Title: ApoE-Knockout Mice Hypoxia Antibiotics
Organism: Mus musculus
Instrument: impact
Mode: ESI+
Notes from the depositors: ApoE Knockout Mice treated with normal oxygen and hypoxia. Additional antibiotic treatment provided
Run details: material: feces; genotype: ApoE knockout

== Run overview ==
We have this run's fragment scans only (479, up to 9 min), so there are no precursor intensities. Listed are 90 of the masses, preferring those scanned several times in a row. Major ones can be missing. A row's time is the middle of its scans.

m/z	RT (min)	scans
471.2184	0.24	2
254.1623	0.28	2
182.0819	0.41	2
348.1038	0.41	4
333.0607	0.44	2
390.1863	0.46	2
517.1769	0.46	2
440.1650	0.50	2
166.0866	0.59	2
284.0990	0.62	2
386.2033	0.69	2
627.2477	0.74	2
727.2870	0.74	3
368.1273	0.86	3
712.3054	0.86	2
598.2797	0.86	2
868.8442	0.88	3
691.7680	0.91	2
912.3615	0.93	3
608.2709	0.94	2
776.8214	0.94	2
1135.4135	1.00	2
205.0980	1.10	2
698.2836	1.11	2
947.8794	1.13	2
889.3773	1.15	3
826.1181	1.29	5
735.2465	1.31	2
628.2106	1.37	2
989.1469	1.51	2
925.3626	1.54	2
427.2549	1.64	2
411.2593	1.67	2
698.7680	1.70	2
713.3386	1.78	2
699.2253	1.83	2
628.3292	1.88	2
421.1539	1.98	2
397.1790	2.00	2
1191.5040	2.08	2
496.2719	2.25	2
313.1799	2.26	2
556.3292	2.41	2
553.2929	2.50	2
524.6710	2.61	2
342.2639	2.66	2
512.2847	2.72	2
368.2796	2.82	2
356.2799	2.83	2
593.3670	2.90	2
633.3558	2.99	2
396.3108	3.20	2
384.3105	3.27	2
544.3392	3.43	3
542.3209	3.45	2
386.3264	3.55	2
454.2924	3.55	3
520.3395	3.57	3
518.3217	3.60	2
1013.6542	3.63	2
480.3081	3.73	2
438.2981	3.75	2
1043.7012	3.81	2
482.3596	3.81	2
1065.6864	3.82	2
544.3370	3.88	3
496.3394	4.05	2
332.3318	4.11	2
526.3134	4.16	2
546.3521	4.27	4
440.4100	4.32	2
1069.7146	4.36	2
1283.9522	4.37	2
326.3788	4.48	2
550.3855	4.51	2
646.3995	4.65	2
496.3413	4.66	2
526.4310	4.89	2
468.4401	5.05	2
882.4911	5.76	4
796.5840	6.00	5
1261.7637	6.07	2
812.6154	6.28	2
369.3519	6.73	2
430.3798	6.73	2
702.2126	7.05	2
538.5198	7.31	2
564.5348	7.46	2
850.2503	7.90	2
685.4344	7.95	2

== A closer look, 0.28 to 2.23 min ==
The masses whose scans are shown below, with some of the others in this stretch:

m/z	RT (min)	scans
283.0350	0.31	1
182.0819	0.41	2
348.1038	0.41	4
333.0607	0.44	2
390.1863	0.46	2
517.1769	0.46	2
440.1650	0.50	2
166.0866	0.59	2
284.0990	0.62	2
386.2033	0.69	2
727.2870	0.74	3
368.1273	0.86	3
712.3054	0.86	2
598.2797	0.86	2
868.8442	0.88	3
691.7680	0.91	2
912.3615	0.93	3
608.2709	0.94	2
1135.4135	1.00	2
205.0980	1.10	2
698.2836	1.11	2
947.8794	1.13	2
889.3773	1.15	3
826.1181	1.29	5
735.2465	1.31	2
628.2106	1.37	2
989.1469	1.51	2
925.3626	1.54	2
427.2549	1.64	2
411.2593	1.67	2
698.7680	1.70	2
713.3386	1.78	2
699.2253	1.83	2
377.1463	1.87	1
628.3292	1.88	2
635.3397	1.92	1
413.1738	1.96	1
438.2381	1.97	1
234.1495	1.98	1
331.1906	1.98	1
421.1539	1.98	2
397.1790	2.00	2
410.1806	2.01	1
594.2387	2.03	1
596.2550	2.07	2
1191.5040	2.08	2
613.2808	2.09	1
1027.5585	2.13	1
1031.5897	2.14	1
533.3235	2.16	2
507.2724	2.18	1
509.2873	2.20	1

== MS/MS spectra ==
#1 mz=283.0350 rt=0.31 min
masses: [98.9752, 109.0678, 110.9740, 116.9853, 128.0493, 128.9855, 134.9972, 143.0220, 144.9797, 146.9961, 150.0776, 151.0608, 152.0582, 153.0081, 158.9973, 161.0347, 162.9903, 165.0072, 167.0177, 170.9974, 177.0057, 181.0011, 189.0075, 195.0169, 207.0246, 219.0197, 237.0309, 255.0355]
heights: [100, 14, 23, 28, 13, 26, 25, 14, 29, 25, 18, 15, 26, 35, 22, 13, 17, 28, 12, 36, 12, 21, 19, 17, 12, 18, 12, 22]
Mass differences fit CH2O2 to 237.0309, CH2O2 + H2O to 219.0197.

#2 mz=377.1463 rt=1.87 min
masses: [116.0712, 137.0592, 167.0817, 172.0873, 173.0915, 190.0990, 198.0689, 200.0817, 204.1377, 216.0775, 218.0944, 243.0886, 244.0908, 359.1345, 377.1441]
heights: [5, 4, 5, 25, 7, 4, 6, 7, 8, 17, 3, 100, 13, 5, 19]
Peaks explained: 216.0775 C11H10N3O2+, 200.0817 C11H10N3O+, 172.0873 C10H10N3+. Level 3: C17H20N4O6 | [M+H]+ | Riboflavin or isomer | Cc1cc2nc3c(=O)[nH]c(=O)nc-3n(CC(O)C(O)C(O)CO)c2cc1C. Belongs to Pteridines and derivatives.

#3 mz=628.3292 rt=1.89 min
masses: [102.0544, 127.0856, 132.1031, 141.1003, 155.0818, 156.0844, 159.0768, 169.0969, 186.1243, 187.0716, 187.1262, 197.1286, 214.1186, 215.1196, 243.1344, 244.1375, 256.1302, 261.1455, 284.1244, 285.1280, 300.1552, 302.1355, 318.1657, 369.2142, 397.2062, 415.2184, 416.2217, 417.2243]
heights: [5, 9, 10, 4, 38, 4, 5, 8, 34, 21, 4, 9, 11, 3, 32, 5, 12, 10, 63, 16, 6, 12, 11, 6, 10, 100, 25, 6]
Assigned ions: 186.1243 C8H16N3O2+, 155.0818 C7H11N2O2+. Likely formula C27H45N7O10 ([M+H]+, ion C27H46N7O10+).
Structure candidates for C27H45N7O10 [M+H]+, most likely first:
CCC(C)C(NC(=O)C(CCC(=O)O)NC(=O)CNC(=O)C1CCCN1C(=O)C(NC(=O)C(N)CC(N)=O)C(C)C)C(=O)O (in silico) 0.08
CC(C)CC(NC(=O)C(CCC(=O)O)NC(=O)CNC(=O)C1CCCN1C(=O)C(NC(=O)C(N)CC(N)=O)C(C)C)C(=O)O (in silico) 0.03
none of these 0.89

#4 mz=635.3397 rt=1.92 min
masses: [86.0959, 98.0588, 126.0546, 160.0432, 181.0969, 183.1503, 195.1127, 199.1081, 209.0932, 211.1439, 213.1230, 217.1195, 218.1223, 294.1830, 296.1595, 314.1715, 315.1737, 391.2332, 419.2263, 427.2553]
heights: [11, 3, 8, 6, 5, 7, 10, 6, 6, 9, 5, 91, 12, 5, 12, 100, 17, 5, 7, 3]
Likely formula C30H46N6O9 ([M+H]+, ion C30H47N6O9+). Class: Polypeptides.
Structure candidates for C30H46N6O9 [M+H]+, most likely first:
CC(C)CC(NC(=O)C1CCCN1C(=O)C1CCC(=O)N1)C(=O)N1CCCC1C(=O)N1CCCC1C(=O)NC(C(=O)O)C(C)O (in silico) 0.13
CCC(C)C(NC(=O)C1CCCN1C(=O)C1CCC(=O)N1)C(=O)N1CCCC1C(=O)N1CCCC1C(=O)NC(C(=O)O)C(C)O (in silico) 0.03
none of these 0.84

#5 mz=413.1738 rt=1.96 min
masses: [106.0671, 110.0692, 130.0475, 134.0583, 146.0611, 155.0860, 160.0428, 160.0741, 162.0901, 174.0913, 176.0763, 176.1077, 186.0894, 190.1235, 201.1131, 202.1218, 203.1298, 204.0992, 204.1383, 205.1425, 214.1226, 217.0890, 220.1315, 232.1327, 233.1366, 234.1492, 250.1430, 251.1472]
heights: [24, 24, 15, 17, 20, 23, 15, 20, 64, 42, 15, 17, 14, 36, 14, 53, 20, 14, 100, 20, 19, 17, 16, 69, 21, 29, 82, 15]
Ion formula probably C19H29N2O6S+. This scan alone may not settle the call.

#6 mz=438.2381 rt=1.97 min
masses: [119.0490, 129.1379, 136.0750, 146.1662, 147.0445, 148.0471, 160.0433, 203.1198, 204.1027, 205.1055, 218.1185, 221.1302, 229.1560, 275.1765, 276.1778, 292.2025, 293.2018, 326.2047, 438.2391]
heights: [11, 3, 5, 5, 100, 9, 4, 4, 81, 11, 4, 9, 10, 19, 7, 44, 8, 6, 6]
Fragment formulas: 292.2025 C16H26N3O2+, 275.1765 C16H23N2O2+, 221.1302 C12H17N2O2+, 204.1027 C12H14NO2+, 147.0445 C9H7O2+, 119.0490 C8H7O+. Tentative: Dicoumaroyl Spermidine (C25H31N3O4, [M+H]+), O=C(C=Cc1ccc(O)cc1)NCCCCNCCCNC(=O)C=Cc1ccc(O)cc1, or a close isomer. Belongs to Benzene and substituted derivatives.

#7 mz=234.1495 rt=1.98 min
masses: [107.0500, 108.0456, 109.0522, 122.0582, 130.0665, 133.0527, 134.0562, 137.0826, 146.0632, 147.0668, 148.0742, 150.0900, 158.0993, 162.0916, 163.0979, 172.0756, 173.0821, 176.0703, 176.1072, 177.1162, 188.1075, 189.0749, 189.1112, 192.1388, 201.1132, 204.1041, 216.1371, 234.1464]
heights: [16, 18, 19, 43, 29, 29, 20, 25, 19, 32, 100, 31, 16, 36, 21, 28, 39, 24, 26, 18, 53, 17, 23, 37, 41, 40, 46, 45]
Ion formula C14H20NO2+; adduct and structure open.

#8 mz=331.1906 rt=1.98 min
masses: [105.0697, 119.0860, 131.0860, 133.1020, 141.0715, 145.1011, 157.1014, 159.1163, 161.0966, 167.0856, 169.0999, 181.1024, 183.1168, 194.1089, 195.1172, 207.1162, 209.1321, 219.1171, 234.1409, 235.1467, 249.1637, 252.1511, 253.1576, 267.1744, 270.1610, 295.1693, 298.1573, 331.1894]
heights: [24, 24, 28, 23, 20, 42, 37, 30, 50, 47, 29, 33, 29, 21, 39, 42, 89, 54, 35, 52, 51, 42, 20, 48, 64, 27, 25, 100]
Assigned product ions: 235.1467 C18H19+, 219.1171 C17H15+, 209.1321 C16H17+. Ion formula C20H27O4+; adduct and structure open.

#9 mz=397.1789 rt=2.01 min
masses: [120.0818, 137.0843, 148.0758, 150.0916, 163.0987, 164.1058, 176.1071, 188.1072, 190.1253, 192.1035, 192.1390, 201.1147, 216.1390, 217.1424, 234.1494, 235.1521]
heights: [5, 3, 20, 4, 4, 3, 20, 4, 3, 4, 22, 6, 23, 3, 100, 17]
Fragments: 234.1494 C14H20NO2+, 216.1390 C14H18NO+, 192.1390 C12H18NO+, 176.1071 C11H14NO+. Ion formula probably C19H29N2O5S+.

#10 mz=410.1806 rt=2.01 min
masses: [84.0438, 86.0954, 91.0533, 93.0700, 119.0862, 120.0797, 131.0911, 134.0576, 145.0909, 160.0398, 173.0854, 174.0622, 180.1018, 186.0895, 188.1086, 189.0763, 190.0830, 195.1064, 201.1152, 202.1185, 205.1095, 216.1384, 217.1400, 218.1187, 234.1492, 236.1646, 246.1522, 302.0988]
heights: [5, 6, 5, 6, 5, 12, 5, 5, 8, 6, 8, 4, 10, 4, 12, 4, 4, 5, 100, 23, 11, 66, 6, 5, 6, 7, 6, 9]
Ion formula probably C20H28NO8+. This scan alone may not settle the call.

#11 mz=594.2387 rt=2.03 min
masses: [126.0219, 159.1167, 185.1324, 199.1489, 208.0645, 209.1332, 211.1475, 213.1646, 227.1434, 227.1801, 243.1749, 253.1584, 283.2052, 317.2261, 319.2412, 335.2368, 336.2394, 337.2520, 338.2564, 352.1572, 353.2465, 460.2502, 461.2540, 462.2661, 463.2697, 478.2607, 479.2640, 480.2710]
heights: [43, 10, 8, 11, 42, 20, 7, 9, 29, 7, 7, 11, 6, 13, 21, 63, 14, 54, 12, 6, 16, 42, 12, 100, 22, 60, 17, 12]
Ion formula probably C26H44NO10S2+. Class: Steroids and steroid derivatives.

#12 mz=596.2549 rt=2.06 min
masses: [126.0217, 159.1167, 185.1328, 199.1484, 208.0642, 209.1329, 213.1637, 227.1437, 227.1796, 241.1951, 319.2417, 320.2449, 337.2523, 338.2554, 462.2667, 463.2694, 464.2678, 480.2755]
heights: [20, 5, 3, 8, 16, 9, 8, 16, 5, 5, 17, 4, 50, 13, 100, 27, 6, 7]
Tentatively 3-Sulfocholyltaurine, CC(CCC(=O)NCCS(=O)(=O)O)C1CCC2C3C(O)CC4CC(OS(=O)(=O)O)CCC4(C)C3CC(O)C12C or a related isomer (C26H45NO10S2, [M+H]+). Class: Steroids and steroid derivatives.
Structure candidates for C26H45NO10S2 [M+H]+, most likely first:
3-Sulfocholyltaurine, CC(CCC(=O)NCCS(=O)(=O)O)C1CCC2C3C(O)CC4CC(OS(=O)(=O)O)CCC4(C)C3CC(O)C12C 0.40
CC(CCC(=O)NCCS(=O)(=O)O)C1CCC2C3C(OS(=O)(=O)O)CC4CC(O)CCC4(C)C3CC(O)C12C 0.13
CC(CCC(=O)NCCS(=O)(=O)O)C1CCC2C3C(OS(=O)(=O)O)C(O)C4CC(O)CCC4(C)C3CCC12C 0.06
none of these 0.41

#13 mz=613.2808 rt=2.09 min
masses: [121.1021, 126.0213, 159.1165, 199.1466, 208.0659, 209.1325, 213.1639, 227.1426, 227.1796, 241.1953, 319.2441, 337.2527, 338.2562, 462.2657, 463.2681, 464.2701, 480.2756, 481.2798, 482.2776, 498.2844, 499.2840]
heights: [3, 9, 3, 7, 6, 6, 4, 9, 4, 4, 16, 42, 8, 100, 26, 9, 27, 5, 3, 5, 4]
Elutes with scan 12, and the two masses fit one molecule, C26H45NO10S2, as [M+H]+ there and [M+NH4]+ here. Peaks explained: 227.1796 C17H23+, 227.1426 C16H19O+, 213.1639 C16H21+, 199.1466 C15H19+, 126.0213 C2H8NO3S+. Tentatively 3-Sulfocholyltaurine, CC(CCC(=O)NCCS(=O)(=O)O)C1CCC2C3C(O)CC4CC(OS(=O)(=O)O)CCC4(C)C3CC(O)C12C or a related isomer (C26H45NO10S2, [M+NH4]+). Class: Steroids and steroid derivatives.
Structure candidates for C26H45NO10S2 [M+NH4]+, most likely first:
3-Sulfocholyltaurine, CC(CCC(=O)NCCS(=O)(=O)O)C1CCC2C3C(O)CC4CC(OS(=O)(=O)O)CCC4(C)C3CC(O)C12C 0.28
CC(CCC(=O)NCCS(=O)(=O)O)C1CCC2C3C(OS(=O)(=O)O)CC4CC(O)CCC4(C)C3CC(O)C12C 0.14
CC(CCC(=O)NCCS(=O)(=O)O)C1CCC2C3C(O)CC4CC(O)CCC4(C)C3CC(OS(=O)(=O)O)C12C (in silico) 0.03
none of these 0.55

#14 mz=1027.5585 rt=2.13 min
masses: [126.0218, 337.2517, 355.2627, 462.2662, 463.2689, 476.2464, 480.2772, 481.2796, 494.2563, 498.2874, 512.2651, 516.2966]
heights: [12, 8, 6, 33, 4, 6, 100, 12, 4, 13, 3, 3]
Ion formula probably C52H87N2O14S2+. Class: Steroids and steroid derivatives.

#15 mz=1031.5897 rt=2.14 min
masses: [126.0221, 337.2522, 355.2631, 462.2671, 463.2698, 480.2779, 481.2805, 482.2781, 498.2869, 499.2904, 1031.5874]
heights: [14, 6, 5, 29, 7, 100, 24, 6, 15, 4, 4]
Ion formula C52H91N2O14S2+; adduct and structure open. Class: Steroids and steroid derivatives.

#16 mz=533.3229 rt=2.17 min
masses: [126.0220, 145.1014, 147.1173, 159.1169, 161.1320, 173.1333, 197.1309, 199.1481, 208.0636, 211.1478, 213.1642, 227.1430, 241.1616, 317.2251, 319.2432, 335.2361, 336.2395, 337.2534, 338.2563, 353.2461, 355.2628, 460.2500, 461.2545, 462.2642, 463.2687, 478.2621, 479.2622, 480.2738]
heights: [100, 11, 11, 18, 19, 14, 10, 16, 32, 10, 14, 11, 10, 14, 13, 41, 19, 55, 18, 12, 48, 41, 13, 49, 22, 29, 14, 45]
Likely formula C26H45NO7S ([M+NH4]+, ion C26H49N2O7S+). Class: Steroids and steroid derivatives.
Structure candidates for C26H45NO7S [M+NH4]+, most likely first:
taurohyocholic acid, CC(CCC(=O)NCCS(=O)(=O)O)C1CCC2C3C(O)C(O)C4CC(O)CCC4(C)C3CCC12C 0.27
CC(CCC(=O)NCCS(=O)(=O)O)C1CCC2C3(O)CCC4CC(O)CCC4(C)C3CC(O)C12C 0.05
CC(CCC(=O)NCCS(=O)(=O)O)C1CCC2(O)C3C(O)CC4CC(O)CCC4(C)C3CCC12C 0.04
none of these 0.64

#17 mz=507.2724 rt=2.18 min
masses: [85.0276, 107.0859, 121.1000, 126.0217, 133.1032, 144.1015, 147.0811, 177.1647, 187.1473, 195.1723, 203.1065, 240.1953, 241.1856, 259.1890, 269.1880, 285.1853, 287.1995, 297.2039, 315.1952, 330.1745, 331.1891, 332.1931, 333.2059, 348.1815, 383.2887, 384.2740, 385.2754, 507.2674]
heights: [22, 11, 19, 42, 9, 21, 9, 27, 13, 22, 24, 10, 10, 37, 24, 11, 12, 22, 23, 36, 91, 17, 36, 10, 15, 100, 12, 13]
Ion formula probably C23H43N2O8S+. This scan alone may not settle the call.

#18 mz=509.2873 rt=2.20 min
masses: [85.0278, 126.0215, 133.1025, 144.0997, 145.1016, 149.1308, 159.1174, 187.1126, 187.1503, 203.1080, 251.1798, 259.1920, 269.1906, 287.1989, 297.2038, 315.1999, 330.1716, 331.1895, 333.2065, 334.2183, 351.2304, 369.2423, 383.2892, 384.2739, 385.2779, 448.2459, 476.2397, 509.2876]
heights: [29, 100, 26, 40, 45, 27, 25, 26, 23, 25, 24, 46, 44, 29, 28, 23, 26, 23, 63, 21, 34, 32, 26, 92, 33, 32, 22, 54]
Assigned product ions: 384.2739 C21H38NO5+, 126.0215 C2H8NO3S+. Likely formula C23H44N2O8S ([M+H]+, ion C23H45N2O8S+).
Structure candidates for C23H44N2O8S [M+H]+, most likely first:
C[N+](C)(C)CC(CC(=O)[O-])OC(=O)CCCCCCCCCCCCC(=O)NCCS(=O)(=O)O (in silico) 0.22
none of these 0.78

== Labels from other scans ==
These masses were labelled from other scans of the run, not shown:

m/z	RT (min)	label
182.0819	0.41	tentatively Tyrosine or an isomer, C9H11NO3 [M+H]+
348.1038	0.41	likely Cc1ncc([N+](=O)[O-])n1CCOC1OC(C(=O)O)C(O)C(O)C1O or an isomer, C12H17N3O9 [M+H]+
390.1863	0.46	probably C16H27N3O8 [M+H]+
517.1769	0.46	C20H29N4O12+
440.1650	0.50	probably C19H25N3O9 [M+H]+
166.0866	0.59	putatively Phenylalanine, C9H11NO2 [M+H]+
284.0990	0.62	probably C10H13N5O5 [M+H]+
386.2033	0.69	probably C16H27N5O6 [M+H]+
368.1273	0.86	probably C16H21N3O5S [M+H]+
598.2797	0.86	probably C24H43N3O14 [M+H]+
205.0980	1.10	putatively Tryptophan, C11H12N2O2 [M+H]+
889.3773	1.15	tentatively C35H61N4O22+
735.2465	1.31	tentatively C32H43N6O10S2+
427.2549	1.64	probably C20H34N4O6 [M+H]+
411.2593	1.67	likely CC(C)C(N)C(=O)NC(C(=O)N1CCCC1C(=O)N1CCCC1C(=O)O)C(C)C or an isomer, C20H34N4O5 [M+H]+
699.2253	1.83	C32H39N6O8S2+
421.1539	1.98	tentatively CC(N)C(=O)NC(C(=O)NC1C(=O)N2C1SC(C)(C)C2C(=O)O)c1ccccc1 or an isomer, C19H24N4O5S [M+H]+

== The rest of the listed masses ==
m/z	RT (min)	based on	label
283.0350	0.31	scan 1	unknown
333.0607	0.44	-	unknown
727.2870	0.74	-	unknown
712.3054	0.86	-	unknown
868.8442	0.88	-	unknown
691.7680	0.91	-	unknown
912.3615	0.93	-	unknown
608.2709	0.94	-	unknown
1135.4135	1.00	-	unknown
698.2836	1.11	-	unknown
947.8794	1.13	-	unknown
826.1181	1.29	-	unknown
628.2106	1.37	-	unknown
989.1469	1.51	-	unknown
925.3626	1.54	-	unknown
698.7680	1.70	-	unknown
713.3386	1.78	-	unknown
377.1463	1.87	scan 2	tentatively Riboflavin or an isomer, C17H20N4O6 [M+H]+
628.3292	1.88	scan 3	probably C27H45N7O10 [M+H]+
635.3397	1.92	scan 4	probably C30H46N6O9 [M+H]+
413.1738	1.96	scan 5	tentatively C19H29N2O6S+
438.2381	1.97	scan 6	tentatively Dicoumaroyl Spermidine or an isomer, C25H31N3O4 [M+H]+
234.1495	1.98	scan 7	C14H20NO2+
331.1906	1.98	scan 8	C20H27O4+
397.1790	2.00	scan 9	tentatively C19H29N2O5S+
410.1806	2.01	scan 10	tentatively C20H28NO8+
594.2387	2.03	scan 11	tentatively C26H44NO10S2+
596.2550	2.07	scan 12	tentatively 3-Sulfocholyltaurine or an isomer, C26H45NO10S2 [M+H]+
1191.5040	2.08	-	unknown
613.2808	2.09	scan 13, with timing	probably [M+NH4]+ of the molecule that gives 596.2550 (tentatively 3-Sulfocholyltaurine or an isomer)
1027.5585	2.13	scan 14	tentatively C52H87N2O14S2+
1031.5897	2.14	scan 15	C52H91N2O14S2+
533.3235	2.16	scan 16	probably C26H45NO7S [M+NH4]+
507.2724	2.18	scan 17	tentatively C23H43N2O8S+
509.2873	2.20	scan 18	probably C23H44N2O8S [M+H]+

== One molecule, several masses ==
- At 2.07 min, 2 masses probably come from one molecule, tentatively 3-Sulfocholyltaurine or an isomer (C26H45NO10S2): 596.2550 [M+H]+ and 613.2808 [M+NH4]+.